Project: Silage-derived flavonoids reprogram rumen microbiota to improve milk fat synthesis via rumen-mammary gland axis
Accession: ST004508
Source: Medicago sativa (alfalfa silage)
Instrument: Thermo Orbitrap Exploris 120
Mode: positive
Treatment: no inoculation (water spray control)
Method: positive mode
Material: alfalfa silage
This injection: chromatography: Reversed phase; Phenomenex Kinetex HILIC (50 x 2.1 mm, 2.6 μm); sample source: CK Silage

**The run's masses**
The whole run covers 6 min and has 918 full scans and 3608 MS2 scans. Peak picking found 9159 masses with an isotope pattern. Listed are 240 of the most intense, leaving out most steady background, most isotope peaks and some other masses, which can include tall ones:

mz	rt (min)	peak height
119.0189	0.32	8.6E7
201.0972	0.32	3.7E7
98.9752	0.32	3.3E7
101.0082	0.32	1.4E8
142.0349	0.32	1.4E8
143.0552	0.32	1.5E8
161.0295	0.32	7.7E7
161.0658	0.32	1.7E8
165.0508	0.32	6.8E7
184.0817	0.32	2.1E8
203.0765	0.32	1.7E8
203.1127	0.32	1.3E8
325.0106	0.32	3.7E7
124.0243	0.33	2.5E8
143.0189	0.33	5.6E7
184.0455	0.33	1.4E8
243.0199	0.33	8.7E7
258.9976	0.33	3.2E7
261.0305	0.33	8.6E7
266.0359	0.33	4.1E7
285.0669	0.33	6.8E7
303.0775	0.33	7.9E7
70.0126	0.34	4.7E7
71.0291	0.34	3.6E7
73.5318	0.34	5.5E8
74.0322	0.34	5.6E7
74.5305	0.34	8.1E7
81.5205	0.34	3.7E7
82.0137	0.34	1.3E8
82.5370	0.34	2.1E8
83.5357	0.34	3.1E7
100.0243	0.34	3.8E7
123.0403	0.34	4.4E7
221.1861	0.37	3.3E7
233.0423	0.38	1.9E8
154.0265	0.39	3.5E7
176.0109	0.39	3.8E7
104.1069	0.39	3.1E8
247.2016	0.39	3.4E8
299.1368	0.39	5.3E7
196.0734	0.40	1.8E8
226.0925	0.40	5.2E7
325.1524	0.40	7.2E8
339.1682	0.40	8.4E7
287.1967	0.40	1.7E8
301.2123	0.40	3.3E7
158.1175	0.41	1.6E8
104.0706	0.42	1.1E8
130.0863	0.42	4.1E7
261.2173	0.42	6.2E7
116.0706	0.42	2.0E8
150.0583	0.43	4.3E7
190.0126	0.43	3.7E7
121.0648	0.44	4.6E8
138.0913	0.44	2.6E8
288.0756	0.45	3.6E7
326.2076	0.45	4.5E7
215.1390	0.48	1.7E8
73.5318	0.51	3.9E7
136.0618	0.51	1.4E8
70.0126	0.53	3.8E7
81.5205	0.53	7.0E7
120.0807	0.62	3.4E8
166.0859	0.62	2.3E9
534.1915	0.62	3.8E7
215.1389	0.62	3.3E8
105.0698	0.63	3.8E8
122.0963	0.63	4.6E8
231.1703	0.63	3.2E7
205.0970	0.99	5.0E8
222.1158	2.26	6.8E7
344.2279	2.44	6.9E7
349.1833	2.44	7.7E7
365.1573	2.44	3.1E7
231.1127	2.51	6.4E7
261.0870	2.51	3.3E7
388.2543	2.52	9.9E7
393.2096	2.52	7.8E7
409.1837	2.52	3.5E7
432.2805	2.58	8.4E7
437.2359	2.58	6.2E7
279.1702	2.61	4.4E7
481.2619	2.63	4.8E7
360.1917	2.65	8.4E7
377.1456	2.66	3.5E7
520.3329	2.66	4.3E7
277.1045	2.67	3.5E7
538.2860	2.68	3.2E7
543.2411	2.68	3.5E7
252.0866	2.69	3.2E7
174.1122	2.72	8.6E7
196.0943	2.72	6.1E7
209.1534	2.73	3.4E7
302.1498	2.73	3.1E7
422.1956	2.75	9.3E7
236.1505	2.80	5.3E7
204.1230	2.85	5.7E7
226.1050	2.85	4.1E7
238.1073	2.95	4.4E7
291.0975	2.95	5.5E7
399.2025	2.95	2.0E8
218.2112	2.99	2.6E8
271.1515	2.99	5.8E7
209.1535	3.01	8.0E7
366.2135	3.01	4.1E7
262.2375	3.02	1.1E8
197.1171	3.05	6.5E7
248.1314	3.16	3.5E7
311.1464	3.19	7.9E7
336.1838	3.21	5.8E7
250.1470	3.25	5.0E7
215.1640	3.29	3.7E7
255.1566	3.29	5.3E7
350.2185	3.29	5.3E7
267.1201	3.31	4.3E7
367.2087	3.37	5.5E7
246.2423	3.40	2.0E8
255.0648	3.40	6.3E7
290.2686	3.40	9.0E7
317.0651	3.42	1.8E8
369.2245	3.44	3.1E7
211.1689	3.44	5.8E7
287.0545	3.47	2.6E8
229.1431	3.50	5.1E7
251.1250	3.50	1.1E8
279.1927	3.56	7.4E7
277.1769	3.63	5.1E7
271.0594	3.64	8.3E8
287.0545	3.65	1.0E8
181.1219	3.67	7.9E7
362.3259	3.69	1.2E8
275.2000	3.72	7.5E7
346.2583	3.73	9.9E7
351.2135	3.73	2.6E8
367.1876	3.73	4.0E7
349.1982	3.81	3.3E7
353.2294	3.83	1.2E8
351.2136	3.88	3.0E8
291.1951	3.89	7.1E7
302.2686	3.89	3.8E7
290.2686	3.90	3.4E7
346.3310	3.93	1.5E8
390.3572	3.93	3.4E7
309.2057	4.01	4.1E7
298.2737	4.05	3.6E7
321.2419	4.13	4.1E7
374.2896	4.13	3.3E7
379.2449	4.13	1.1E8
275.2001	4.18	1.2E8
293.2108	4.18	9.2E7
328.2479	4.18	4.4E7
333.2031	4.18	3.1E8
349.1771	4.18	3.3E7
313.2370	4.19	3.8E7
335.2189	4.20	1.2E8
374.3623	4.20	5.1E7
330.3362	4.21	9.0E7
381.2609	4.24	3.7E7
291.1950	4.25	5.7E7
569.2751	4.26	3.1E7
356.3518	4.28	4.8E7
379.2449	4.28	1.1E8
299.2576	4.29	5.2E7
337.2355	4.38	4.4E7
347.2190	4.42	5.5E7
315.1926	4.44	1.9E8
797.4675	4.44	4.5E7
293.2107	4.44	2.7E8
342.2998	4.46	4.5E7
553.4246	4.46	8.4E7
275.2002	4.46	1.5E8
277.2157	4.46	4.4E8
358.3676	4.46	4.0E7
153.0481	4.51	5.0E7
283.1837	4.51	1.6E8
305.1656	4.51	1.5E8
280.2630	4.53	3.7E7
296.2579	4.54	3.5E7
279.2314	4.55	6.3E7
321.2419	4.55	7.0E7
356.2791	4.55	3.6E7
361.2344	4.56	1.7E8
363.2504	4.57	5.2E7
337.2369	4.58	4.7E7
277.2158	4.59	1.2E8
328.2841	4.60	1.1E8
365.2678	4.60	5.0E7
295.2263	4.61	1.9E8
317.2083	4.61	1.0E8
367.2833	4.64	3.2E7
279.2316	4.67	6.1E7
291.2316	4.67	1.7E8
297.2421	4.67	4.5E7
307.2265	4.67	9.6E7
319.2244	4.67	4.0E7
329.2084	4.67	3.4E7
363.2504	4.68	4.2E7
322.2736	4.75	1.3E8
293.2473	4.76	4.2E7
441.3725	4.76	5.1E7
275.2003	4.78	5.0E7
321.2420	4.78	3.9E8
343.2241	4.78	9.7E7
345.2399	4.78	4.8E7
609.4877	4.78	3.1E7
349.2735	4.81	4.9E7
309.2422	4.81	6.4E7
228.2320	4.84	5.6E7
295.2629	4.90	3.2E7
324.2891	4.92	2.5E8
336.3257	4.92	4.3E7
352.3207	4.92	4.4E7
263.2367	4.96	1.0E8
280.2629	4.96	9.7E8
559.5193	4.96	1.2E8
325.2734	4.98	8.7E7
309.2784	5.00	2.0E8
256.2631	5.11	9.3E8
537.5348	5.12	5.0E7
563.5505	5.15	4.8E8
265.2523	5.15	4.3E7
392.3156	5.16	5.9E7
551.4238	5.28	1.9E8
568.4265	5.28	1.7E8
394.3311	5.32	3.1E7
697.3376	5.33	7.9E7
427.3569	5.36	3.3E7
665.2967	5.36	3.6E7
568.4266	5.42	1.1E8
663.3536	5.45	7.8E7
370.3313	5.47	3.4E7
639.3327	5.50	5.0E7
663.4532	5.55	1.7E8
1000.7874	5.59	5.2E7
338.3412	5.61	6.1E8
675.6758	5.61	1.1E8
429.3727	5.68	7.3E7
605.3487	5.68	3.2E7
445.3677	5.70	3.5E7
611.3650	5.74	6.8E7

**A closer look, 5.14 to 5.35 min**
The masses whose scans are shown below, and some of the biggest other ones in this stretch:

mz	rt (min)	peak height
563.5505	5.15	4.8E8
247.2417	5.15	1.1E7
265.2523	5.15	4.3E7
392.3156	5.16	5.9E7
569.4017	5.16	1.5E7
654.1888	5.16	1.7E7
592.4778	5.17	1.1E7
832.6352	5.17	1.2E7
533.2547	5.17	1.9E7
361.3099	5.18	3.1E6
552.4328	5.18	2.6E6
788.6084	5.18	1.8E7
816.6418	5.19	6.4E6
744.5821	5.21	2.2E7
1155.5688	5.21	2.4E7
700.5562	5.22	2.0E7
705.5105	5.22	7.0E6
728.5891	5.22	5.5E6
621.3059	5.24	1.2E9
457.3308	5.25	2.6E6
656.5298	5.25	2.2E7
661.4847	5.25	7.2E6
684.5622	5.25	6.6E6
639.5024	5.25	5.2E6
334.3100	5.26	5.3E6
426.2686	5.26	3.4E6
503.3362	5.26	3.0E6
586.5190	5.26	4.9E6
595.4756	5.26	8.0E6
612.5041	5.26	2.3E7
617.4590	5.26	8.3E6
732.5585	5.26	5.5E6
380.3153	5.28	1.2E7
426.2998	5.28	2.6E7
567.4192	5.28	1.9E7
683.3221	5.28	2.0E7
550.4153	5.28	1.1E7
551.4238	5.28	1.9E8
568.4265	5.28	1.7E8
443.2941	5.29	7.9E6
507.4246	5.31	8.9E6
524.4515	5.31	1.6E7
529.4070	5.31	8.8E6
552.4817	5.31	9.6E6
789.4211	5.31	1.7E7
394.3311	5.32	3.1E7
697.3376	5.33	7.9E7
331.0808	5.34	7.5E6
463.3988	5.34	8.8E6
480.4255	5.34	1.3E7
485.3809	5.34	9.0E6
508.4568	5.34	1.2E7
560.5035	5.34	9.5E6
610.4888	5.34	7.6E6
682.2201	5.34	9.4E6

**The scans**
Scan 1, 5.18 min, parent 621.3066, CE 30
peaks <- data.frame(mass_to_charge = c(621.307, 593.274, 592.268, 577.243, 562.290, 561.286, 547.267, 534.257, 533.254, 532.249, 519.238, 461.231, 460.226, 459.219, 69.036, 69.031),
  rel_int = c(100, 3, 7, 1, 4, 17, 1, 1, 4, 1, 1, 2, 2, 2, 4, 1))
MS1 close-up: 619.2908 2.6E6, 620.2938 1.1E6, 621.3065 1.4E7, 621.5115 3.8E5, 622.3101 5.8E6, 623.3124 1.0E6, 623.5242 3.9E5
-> C37H41N4O5+; most likely C37H40N4O5 as [M+H]+. No structure assigned.
Chance of each structure for C37H40N4O5 [M+H]+:
CCC1=C(C)C2=NC1=CC1=C(C)C3=C(O)CC(=C4NC(=CC5=NC(=C2)C(C=CCOC(C)=O)=C5C)C(C)C4CCC(=O)OC)C3=N1, p=0.15
C=Cc1c(C)c2cc3nc(c4c5[nH]c(cc6nc(cc1[nH]2)C(C)=C6CC)c(C)c5C(=C)C4(O)C(=O)OC)C(CCC(=O)OCC)C3, p=0.12
C=CC1=C(C)C2=NC1=CC1=NC(=CC3=C(C)C4=C(O)C(C(=O)OC)C(=C5NC(=C2)C(C)C5(C)CCC(=O)OC)C4=N3)C(CC)=C1C, p=0.05
none of these, p=0.68
Assigned peaks:
519.238: C32H31N4O3+
532.249: C35H34NO4+
533.254: C33H33N4O3+
561.286: C35H37N4O3+
577.243: C34H33N4O5+
592.268: C35H36N4O5+•
621.307: C37H41N4O5+ (precursor)

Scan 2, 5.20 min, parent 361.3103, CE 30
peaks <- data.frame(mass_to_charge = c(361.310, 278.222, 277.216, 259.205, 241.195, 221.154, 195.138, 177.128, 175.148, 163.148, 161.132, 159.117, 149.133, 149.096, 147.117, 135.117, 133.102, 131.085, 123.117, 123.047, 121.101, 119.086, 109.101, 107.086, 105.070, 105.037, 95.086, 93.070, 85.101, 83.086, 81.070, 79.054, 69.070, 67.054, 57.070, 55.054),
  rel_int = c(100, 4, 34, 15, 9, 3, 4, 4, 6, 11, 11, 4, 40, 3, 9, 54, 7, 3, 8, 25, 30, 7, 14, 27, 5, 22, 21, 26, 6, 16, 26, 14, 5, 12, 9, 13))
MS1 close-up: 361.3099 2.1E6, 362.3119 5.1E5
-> C24H41O2+; most likely C24H40O2 as [M+H]+. No structure assigned.
Assigned peaks:
55.054: C4H7+
57.070: C4H9+
67.054: C5H7+
69.070: C5H9+
79.054: C6H7+
81.070: C6H9+
83.086: C6H11+
85.101: C6H13+
93.070: C7H9+
95.086: C7H11+
105.070: C8H9+
107.086: C8H11+
109.101: C8H13+
119.086: C9H11+
121.101: C9H13+
123.117: C9H15+
131.085: C10H11+
133.102: C10H13+
135.117: C10H15+
147.117: C11H15+
149.096: C10H13O+
149.133: C11H17+
159.117: C12H15+
161.132: C12H17+
163.148: C12H19+
175.148: C13H19+
177.128: C12H17O+
195.138: C12H19O2+
221.154: C14H21O2+
259.205: C18H27O+
277.216: C18H29O2+
361.310: C24H41O2+ (precursor)

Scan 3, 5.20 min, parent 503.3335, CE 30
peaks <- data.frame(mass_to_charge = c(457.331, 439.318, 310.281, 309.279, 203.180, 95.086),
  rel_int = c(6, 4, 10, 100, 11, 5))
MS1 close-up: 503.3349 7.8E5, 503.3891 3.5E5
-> Tentative composition C30H47O6+. This scan alone may not settle the call.
Chance of each structure for C30H46O6 [M+H]+:
Medicagenic acid, CC1(C)CCC2(C(=O)O)CCC3(C)C(=CCC4C5(C)CC(O)C(O)C(C)(C(=O)O)C5CCC43C)C2C1, p=0.35
CC1CCC2(C(=O)O)CCC3(C(=O)O)C(=CCC4C5(C)CC(O)C(O)C(C)(C)C5CCC43C)C2C1C, p=0.04
ilexgeninA, CC1CCC2(C(=O)O)CCC3(C)C(=CCC4C5(C)CCC(O)C(C)(C(=O)O)C5CCC43C)C2C1(C)O, p=0.04
none of these, p=0.57
Assigned peaks:
95.086: C7H11+
203.180: C15H23+
309.279: C20H37O2+
457.331: C29H45O4+

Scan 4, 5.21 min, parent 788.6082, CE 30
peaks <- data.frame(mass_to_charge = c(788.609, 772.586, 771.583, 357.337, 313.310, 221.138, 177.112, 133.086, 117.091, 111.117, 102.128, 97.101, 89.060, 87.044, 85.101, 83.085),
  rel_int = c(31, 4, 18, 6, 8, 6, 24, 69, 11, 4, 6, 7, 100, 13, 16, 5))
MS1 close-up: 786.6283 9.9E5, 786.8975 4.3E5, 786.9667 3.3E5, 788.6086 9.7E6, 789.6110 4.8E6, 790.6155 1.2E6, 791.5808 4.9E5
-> Tentatively CCCCCCCCCCCCCCCCOCCOCCOCCOCCOCCOCCOCCOCCOCCOCCOCCOCCO or a related isomer (C40H82O13, [M+NH4]+). Likely class: Organooxygen compounds.
Chance of each structure for C40H82O13 [M+NH4]+:
CCCCCCCCCCCCCCCCOCCOCCOCCOCCOCCOCCOCCOCCOCCOCCOCCOCCO, p=0.38
CCCCCCCCC(CCCCCC)COCCOCCOCCOCCOCCOCCOCCOCCOCCOCCOCCOCCO, p=0.05
CCCCCCCCCCCCC(CC)COCCOCCOCCOCCOCCOCCOCCOCCOCCOCCOCCOCCO, p=0.04
none of these, p=0.53
Assigned peaks:
83.085: C6H11+
85.101: C6H13+
87.044: C4H7O2+
89.060: C4H9O2+
97.101: C7H13+
111.117: C8H15+
117.091: C6H13O2+
133.086: C6H13O3+
177.112: C8H17O4+
221.138: C10H21O5+
313.310: C20H41O2+
357.337: C22H45O3+
771.583: C40H83O13+
788.609: C40H86NO13+ (precursor)

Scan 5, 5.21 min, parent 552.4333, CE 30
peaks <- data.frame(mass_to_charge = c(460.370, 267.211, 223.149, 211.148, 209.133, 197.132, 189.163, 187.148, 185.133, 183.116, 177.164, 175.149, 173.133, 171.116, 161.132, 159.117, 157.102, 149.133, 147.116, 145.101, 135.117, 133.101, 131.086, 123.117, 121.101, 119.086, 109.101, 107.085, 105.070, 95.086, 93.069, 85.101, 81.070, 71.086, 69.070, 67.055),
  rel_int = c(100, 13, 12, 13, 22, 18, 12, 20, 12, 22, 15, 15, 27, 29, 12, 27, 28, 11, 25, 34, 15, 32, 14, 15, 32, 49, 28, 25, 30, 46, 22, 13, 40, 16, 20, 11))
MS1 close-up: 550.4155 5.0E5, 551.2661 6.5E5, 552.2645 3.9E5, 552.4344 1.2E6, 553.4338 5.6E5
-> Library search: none. No confident formula. By mass alone: 173.133 C13H17+, 171.116 C13H15+, 161.132 C12H17+, 159.117 C12H15+, 157.102 C12H13+, 149.133 C11H17+, 147.116 C11H15+, 145.101 C11H13+, 135.117 C10H15+, 133.101 C10H13+, 131.086 C10H11+, 123.117 C9H15+, 121.101 C9H13+, 119.086 C9H11+, 109.101 C8H13+, 107.085 C8H11+, 105.070 C8H9+, 95.086 C7H11+, 93.069 C7H9+, 85.101 C6H13+, 81.070 C6H9+, 71.086 C5H11+, 69.070 C5H9+, 67.055 C5H7+.

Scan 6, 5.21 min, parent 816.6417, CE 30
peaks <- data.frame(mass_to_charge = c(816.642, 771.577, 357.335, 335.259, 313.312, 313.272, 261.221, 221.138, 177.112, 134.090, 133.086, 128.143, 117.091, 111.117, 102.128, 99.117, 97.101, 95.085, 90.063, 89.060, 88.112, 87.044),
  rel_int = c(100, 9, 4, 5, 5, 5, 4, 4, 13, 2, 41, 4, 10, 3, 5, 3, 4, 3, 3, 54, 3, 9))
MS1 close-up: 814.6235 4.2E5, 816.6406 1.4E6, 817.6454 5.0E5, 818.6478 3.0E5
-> C42H90NO13+; most likely C42H86O13 as [M+NH4]+. No structure assigned.
Chance of each structure for C42H86O13 [M+NH4]+:
CCCCCCCCCCCCCCCCCCOCCOCCOCCOCCOCCOCCOCCOCCOCCOCCOCCOCCO, p=0.48
CCCCCCCCC(CCCCCCCC)COCCOCCOCCOCCOCCOCCOCCOCCOCCOCCOCCOCCO, p=0.03
none of these, p=0.49
Assigned peaks:
87.044: C4H7O2+
89.060: C4H9O2+
95.085: C7H11+
97.101: C7H13+
99.117: C7H15+
111.117: C8H15+
117.091: C6H13O2+
133.086: C6H13O3+
177.112: C8H17O4+
221.138: C10H21O5+
261.221: C18H29O+
335.259: C21H35O3+
357.335: C22H45O3+
816.642: C42H90NO13+ (precursor)

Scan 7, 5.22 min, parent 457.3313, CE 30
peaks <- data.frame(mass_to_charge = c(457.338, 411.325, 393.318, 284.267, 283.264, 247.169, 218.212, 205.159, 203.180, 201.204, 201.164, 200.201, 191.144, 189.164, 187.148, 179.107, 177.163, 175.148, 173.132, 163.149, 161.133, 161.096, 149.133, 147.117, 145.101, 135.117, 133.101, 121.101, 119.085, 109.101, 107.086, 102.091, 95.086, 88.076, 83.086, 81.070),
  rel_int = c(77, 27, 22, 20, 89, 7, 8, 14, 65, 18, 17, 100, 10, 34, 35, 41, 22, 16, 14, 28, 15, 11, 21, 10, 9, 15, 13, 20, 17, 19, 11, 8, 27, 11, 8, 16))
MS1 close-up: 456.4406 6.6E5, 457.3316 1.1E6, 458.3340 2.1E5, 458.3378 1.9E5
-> The ion is C29H45O4+.
Assigned peaks:
81.070: C6H9+
83.086: C6H11+
95.086: C7H11+
107.086: C8H11+
109.101: C8H13+
119.085: C9H11+
121.101: C9H13+
133.101: C10H13+
135.117: C10H15+
145.101: C11H13+
147.117: C11H15+
149.133: C11H17+
161.096: C11H13O+
161.133: C12H17+
163.149: C12H19+
173.132: C13H17+
175.148: C13H19+
177.163: C13H21+
179.107: C11H15O2+
187.148: C14H19+
189.164: C14H21+
191.144: C13H19O+
201.164: C15H21+
203.180: C15H23+
205.159: C14H21O+
247.169: C16H23O2+
283.264: C18H35O2+
411.325: C28H43O2+

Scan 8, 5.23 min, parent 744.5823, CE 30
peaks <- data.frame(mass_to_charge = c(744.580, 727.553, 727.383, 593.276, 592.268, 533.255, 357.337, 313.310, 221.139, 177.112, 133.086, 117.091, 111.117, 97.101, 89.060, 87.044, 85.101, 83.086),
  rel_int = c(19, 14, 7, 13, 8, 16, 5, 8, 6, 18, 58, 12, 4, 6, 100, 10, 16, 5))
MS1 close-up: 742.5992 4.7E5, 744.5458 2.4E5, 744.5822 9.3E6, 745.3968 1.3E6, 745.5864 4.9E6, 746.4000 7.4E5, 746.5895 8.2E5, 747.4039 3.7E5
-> Tentatively CCCCCCCCCCCCCCCCOCCOCCOCCOCCOCCOCCOCCOCCOCCOCCOCCO or a related isomer (C38H78O12, [M+NH4]+). Likely class: Organooxygen compounds.
Assigned peaks:
83.086: C6H11+
85.101: C6H13+
87.044: C4H7O2+
89.060: C4H9O2+
97.101: C7H13+
111.117: C8H15+
117.091: C6H13O2+
133.086: C6H13O3+
177.112: C8H17O4+
221.139: C10H21O5+
313.310: C20H41O2+
357.337: C22H45O3+
744.580: C38H82NO12+ (precursor)

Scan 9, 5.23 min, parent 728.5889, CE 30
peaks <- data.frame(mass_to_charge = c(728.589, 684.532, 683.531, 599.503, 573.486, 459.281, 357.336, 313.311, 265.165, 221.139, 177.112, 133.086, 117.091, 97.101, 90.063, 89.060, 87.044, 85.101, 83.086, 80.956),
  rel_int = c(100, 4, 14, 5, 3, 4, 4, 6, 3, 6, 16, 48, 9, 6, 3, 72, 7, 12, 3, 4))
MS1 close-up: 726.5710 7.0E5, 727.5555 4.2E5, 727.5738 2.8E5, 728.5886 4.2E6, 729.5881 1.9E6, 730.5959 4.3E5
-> Tentatively CCCCCCCCCCCCCCCCCCOCCOCCOCCOCCOCCOCCOCCOCCOCCOCCO or a related isomer (C38H78O11, [M+NH4]+).
Assigned peaks:
83.086: C6H11+
85.101: C6H13+
87.044: C4H7O2+
97.101: C7H13+
117.091: C6H13O2+
265.165: C12H25O6+
313.311: C20H41O2+
357.336: C22H45O3+
459.281: C20H43O11+
683.531: C36H75O11+
728.589: C38H82NO11+ (precursor)

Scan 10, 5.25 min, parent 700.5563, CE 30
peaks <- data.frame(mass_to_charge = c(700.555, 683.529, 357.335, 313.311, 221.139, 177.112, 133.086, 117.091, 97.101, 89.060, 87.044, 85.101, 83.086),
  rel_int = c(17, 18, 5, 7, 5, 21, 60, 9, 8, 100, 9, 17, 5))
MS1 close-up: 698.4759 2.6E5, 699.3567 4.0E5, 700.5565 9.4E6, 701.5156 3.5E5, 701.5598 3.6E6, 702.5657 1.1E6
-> Tentatively CCCCCCCCCCCCCCCCOCCOCCOCCOCCOCCOCCOCCOCCOCCOCCO or a related isomer (C36H74O11, [M+NH4]+). Likely class: Organooxygen compounds.
Assigned peaks:
83.086: C6H11+
85.101: C6H13+
87.044: C4H7O2+
89.060: C4H9O2+
97.101: C7H13+
117.091: C6H13O2+
133.086: C6H13O3+
177.112: C8H17O4+
221.139: C10H21O5+
313.311: C20H41O2+
357.335: C22H45O3+
683.529: C36H75O11+
700.555: C36H78NO11+ (precursor)

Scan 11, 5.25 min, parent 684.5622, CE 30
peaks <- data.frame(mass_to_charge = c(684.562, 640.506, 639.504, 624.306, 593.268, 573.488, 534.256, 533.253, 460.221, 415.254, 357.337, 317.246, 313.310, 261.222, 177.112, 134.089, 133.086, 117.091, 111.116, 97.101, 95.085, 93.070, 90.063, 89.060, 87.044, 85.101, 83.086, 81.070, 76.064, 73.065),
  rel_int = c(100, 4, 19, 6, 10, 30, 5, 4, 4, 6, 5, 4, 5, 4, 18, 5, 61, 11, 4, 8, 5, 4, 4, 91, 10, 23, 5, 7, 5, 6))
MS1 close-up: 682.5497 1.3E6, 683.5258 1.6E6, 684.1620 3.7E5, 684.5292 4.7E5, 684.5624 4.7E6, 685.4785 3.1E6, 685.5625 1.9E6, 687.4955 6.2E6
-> Tentatively CCCCCCCCCCCCCCCCCCOCCOCCOCCOCCOCCOCCOCCOCCOCCO or a related isomer (C36H74O10, [M+NH4]+). Likely class: Organooxygen compounds.
Assigned peaks:
73.065: C4H9O+
81.070: C6H9+
83.086: C6H11+
85.101: C6H13+
87.044: C4H7O2+
93.070: C7H9+
95.085: C7H11+
97.101: C7H13+
111.116: C8H15+
117.091: C6H13O2+
261.222: C18H29O+
313.310: C20H41O2+
357.337: C22H45O3+
415.254: C18H39O10+
639.504: C34H71O10+
684.562: C36H78NO10+ (precursor)

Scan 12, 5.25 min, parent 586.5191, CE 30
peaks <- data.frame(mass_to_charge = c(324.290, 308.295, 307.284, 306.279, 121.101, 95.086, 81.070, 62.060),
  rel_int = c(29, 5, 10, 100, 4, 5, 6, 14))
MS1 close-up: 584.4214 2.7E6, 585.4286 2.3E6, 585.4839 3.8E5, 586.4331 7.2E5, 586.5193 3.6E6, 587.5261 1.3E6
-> C38H68NO3+; most likely C38H67NO3 as [M+H]+. No structure assigned.
Chance of each structure for C38H67NO3 [M+H]+:
CCCCCC=CCC=CCCCCCCCC(=O)NCCOC(=O)CCCCCCCC=CCC=CCCCCC (in silico), p=0.17
CCCCCC=CCC=CCCCCCCCC(=O)N(CCO)C(=O)CCCCCCCC=CCC=CCCCCC, p=0.14
none of these, p=0.69
Assigned peaks:
62.060: C2H8NO+
81.070: C6H9+
95.086: C7H11+
121.101: C9H13+
306.279: C20H36NO+
308.295: C20H38NO+
324.290: C20H38NO2+

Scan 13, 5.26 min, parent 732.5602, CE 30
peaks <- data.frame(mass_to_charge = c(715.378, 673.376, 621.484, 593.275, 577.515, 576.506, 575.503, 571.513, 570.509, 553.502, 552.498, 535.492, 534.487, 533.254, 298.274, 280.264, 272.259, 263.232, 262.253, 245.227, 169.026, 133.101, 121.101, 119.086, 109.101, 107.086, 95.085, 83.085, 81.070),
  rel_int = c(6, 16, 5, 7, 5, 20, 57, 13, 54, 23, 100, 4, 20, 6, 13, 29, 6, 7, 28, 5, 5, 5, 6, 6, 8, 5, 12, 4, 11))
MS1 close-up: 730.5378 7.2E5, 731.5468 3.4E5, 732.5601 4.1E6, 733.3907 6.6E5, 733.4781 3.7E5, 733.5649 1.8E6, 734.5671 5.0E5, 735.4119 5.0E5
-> C40H78NO10+; most likely C40H77NO10 as [M+H]+. No structure assigned. Likely class: Sphingolipids.
Assigned peaks:
81.070: C6H9+
83.085: C6H11+
95.085: C7H11+
107.086: C8H11+
109.101: C8H13+
119.086: C9H11+
121.101: C9H13+
133.101: C10H13+
245.227: C18H29+
262.253: C18H32N+
272.259: C16H34NO2+
280.264: C18H34NO+
298.274: C18H36NO2+
534.487: C34H64NO3+
552.498: C34H66NO4+
570.509: C34H68NO5+
575.503: C37H67O4+

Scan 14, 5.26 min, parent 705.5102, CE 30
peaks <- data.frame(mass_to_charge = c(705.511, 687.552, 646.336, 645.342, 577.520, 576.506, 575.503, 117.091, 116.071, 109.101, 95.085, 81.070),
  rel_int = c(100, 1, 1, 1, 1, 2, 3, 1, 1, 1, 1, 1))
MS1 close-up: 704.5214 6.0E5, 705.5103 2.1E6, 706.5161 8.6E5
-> Appears at about the same time as scan 10, and the two masses fit one molecule, C36H74O11, as [M+NH4]+ there and [M+Na]+ here. That would make the ion C36H74NaO11+.
Assigned peaks:
81.070: C6H9+
95.085: C7H11+
109.101: C8H13+
117.091: C6H13O2+
705.511: C36H74NaO11+ (precursor)

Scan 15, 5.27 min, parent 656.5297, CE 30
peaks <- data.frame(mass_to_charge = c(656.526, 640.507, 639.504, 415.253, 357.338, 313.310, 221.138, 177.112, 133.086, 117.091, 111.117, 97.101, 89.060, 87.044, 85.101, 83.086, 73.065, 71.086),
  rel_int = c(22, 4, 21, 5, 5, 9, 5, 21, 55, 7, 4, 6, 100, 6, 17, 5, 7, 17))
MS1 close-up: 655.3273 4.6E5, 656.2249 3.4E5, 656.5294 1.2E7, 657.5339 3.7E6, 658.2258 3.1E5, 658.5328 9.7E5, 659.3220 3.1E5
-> Tentatively CCCCCCCCCCCCCCCCOCCOCCOCCOCCOCCOCCOCCOCCOCCO or a related isomer (C34H70O10, [M+NH4]+).
Assigned peaks:
71.086: C5H11+
73.065: C4H9O+
83.086: C6H11+
85.101: C6H13+
87.044: C4H7O2+
97.101: C7H13+
111.117: C8H15+
117.091: C6H13O2+
313.310: C20H41O2+
357.338: C22H45O3+
415.253: C18H39O10+
639.504: C34H71O10+
656.526: C34H74NO10+ (precursor)

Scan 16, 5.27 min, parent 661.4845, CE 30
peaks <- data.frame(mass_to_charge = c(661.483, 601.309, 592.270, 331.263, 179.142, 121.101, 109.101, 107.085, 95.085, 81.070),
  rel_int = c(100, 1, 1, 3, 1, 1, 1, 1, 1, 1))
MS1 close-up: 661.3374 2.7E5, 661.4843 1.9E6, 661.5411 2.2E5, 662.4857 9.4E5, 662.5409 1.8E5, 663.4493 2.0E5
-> Comes out with scan 15, and the two masses fit one molecule, C34H70O10, as [M+NH4]+ there and [M+Na]+ here. So this ion is probably C34H70NaO10+.
Assigned peaks:
81.070: C6H9+
95.085: C7H11+
107.085: C8H11+
109.101: C8H13+
121.101: C9H13+
179.142: C12H19O+
331.263: C22H35O2+
661.483: C34H70NaO10+ (precursor)

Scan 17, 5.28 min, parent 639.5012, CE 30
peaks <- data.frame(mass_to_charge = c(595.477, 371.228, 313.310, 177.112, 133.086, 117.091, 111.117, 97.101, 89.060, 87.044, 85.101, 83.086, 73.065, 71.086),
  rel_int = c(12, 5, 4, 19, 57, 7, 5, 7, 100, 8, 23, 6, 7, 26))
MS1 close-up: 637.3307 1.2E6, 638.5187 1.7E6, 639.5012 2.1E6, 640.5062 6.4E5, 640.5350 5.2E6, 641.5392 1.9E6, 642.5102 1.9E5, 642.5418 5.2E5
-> Comes out with scan 11, whose fragments include this mass, so it may be a piece broken off in the ion source. Going by this scan only: Tentatively CCCCCCCCCCCCCCCCOCCOCCOCCOCCOCCOCCOCCOCCOCCO or a related isomer (C34H70O10, [M+H]+). Likely class: Organooxygen compounds.
Assigned peaks:
71.086: C5H11+
73.065: C4H9O+
83.086: C6H11+
85.101: C6H13+
87.044: C4H7O2+
97.101: C7H13+
111.117: C8H15+
117.091: C6H13O2+
313.310: C20H41O2+
371.228: C16H35O9+
595.477: C32H67O9+

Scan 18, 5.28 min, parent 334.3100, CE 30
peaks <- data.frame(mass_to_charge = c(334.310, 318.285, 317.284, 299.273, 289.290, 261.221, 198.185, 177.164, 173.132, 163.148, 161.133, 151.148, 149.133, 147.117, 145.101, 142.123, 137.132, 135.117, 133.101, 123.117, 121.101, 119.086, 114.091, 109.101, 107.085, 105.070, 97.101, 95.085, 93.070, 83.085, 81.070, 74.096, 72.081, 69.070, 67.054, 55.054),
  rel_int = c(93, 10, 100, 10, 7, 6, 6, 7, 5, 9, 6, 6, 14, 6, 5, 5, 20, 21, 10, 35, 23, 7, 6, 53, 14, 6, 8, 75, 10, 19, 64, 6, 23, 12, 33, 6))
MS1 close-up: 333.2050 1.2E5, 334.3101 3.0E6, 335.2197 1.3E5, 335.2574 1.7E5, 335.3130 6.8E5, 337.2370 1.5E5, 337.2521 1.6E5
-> The ion is C22H40NO+. Likely class: Fatty Acyls.
Assigned peaks:
55.054: C4H7+
67.054: C5H7+
69.070: C5H9+
72.081: C4H10N+
74.096: C4H12N+
81.070: C6H9+
83.085: C6H11+
93.070: C7H9+
95.085: C7H11+
97.101: C7H13+
105.070: C8H9+
107.085: C8H11+
109.101: C8H13+
114.091: C6H12NO+
119.086: C9H11+
121.101: C9H13+
123.117: C9H15+
133.101: C10H13+
135.117: C10H15+
137.132: C10H17+
142.123: C8H16NO+
145.101: C11H13+
147.117: C11H15+
149.133: C11H17+
151.148: C11H19+
161.133: C12H17+
163.148: C12H19+
173.132: C13H17+
177.164: C13H21+
198.185: C12H24NO+
261.221: C18H29O+
289.290: C21H37+
299.273: C22H35+
317.284: C22H37O+
334.310: C22H40NO+ (precursor)

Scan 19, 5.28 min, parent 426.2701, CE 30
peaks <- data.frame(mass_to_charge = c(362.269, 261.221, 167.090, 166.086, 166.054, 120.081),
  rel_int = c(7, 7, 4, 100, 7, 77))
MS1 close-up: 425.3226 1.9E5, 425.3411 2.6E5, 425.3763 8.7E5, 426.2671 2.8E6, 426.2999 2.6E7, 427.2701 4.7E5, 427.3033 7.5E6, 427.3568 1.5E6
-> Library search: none. No confident formula. By mass alone: 120.081 C8H10N+. The spectrum may be mixed.

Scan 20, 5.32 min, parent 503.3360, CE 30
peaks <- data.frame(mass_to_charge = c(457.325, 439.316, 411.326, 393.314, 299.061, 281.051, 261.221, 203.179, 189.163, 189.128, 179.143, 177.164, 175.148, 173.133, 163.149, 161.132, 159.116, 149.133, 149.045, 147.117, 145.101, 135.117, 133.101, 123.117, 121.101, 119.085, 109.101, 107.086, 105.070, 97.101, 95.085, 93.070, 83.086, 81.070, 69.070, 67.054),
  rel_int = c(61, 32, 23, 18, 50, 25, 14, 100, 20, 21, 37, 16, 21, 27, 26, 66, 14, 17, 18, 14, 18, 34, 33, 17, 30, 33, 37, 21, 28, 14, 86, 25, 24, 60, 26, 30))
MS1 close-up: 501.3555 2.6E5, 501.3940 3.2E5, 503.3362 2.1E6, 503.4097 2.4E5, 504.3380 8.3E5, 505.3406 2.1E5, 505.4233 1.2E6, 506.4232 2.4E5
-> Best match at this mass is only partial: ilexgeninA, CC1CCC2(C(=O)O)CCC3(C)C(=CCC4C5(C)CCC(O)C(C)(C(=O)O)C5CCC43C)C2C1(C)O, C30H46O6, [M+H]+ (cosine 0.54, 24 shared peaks). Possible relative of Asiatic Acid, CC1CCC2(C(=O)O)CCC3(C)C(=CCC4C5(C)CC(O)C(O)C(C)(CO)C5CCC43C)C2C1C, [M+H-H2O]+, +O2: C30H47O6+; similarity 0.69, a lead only. No confident formula. By mass alone: 173.133 C13H17+, 163.149 C12H19+, 161.132 C12H17+, 159.116 C12H15+, 149.133 C11H17+, 147.117 C11H15+, 145.101 C11H13+, 135.117 C10H15+, 133.101 C10H13+, 123.117 C9H15+, 121.101 C9H13+, 119.085 C9H11+, 109.101 C8H13+, 107.086 C8H11+, 105.070 C8H9+, 97.101 C7H13+, 95.085 C7H11+, 93.070 C7H9+, 83.086 C6H11+, 81.070 C6H9+, 69.070 C5H9+, 67.054 C5H7+.

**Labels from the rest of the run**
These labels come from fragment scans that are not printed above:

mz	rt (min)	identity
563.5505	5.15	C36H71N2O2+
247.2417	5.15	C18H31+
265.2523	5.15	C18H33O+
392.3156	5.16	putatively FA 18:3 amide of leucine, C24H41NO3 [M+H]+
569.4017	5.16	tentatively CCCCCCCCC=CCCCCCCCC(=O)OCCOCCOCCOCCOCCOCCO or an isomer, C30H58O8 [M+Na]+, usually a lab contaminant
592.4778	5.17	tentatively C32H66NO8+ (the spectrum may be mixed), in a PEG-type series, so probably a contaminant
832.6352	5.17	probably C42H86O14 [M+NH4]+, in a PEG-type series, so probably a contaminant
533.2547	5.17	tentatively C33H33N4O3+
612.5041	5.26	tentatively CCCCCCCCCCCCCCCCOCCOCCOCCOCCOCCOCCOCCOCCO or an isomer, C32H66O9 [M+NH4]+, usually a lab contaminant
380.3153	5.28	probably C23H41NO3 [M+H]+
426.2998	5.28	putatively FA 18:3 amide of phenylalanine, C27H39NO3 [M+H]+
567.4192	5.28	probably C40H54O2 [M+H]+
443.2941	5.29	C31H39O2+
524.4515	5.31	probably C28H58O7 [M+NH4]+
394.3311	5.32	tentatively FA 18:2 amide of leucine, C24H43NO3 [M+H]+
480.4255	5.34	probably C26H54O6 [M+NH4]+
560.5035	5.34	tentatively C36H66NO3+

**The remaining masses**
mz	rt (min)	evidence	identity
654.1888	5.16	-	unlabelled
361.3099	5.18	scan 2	probably C24H40O2 [M+H]+
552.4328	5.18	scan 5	unlabelled
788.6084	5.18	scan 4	tentatively CCCCCCCCCCCCCCCCOCCOCCOCCOCCOCCOCCOCCOCCOCCOCCOCCOCCO or an isomer, C40H82O13 [M+NH4]+, usually a lab contaminant
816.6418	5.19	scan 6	probably C42H86O13 [M+NH4]+, in a PEG-type series, so probably a contaminant
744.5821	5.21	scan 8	tentatively CCCCCCCCCCCCCCCCOCCOCCOCCOCCOCCOCCOCCOCCOCCOCCOCCO or an isomer, C38H78O12 [M+NH4]+, usually a lab contaminant
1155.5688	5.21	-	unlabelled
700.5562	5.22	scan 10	tentatively CCCCCCCCCCCCCCCCOCCOCCOCCOCCOCCOCCOCCOCCOCCOCCO or an isomer, C36H74O11 [M+NH4]+, usually a lab contaminant
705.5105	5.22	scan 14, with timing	probably [M+Na]+ of the molecule that gives 700.5562 (C36H74O11), usually a lab contaminant
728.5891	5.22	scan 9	tentatively CCCCCCCCCCCCCCCCCCOCCOCCOCCOCCOCCOCCOCCOCCOCCOCCO or an isomer, C38H78O11 [M+NH4]+, usually a lab contaminant
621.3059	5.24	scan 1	probably C37H40N4O5 [M+H]+
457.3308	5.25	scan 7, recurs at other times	C29H45O4+ (perhaps background, or a peak's tail)
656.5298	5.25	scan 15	tentatively CCCCCCCCCCCCCCCCOCCOCCOCCOCCOCCOCCOCCOCCOCCO or an isomer, C34H70O10 [M+NH4]+, usually a lab contaminant
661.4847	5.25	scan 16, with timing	probably [M+Na]+ of the molecule that gives 656.5298 (tentatively CCCCCCCCCCCCCCCCOCCOCCOCCOCCOCCOCCOCCOCCOCCO or an isomer), usually a lab contaminant
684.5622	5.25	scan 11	tentatively CCCCCCCCCCCCCCCCCCOCCOCCOCCOCCOCCOCCOCCOCCOCCO or an isomer, C36H74O10 [M+NH4]+, usually a lab contaminant
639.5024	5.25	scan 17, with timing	probably [M+H]+ of the molecule that gives 656.5298 (tentatively CCCCCCCCCCCCCCCCOCCOCCOCCOCCOCCOCCOCCOCCOCCO or an isomer), usually a lab contaminant
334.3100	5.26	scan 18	C22H40NO+
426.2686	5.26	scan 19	unlabelled
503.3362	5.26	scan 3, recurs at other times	tentatively C30H47O6+ (perhaps background, or a peak's tail)
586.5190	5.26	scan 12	probably C38H67NO3 [M+H]+
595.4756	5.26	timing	probably [M+H]+ of the molecule that gives 612.5041 (tentatively CCCCCCCCCCCCCCCCOCCOCCOCCOCCOCCOCCOCCOCCO or an isomer), usually a lab contaminant
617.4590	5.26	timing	probably [M+Na]+ of the molecule that gives 612.5041 (tentatively CCCCCCCCCCCCCCCCOCCOCCOCCOCCOCCOCCOCCOCCO or an isomer), usually a lab contaminant
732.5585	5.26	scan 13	probably C40H77NO10 [M+H]+
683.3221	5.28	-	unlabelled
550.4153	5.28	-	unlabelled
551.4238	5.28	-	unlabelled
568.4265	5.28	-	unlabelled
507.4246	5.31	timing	probably [M+H]+ of the molecule that gives 524.4515 (C28H58O7)
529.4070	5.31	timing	probably [M+Na]+ of the molecule that gives 524.4515 (C28H58O7)
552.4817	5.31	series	probably an ethoxylated polymer, one of a series 44.026 Da apart in neutral mass
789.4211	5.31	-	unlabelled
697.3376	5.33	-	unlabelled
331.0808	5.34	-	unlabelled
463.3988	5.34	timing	probably [M+H]+ of the molecule that gives 480.4255 (C26H54O6)
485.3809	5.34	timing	probably [M+Na]+ of the molecule that gives 480.4255 (C26H54O6)
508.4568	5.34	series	probably an ethoxylated polymer, one of a series 44.026 Da apart in neutral mass
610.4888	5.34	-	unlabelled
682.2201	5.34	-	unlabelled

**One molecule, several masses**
- At 5.22 min, 2 masses probably come from one molecule, tentatively CCCCCCCCCCCCCCCCOCCOCCOCCOCCOCCOCCOCCOCCOCCOCCO or an isomer (C36H74O11), usually a lab contaminant: 700.5562 [M+NH4]+ and 705.5105 [M+Na]+.
- At 5.25 min, 3 masses probably come from one molecule, tentatively CCCCCCCCCCCCCCCCOCCOCCOCCOCCOCCOCCOCCOCCOCCO or an isomer (C34H70O10), usually a lab contaminant: 656.5298 [M+NH4]+, 639.5024 [M+H]+ and 661.4847 [M+Na]+.
- At 5.26 min, 3 masses probably come from one molecule, tentatively CCCCCCCCCCCCCCCCOCCOCCOCCOCCOCCOCCOCCOCCO or an isomer (C32H66O9), usually a lab contaminant: 612.5041 [M+NH4]+, 595.4756 [M+H]+ and 617.4590 [M+Na]+.
- At 5.31 min, 3 masses probably come from one molecule, C28H58O7: 524.4515 [M+NH4]+, 507.4246 [M+H]+ and 529.4070 [M+Na]+.
- At 5.34 min, 3 masses probably come from one molecule, C26H54O6: 480.4255 [M+NH4]+, 463.3988 [M+H]+ and 485.3809 [M+Na]+.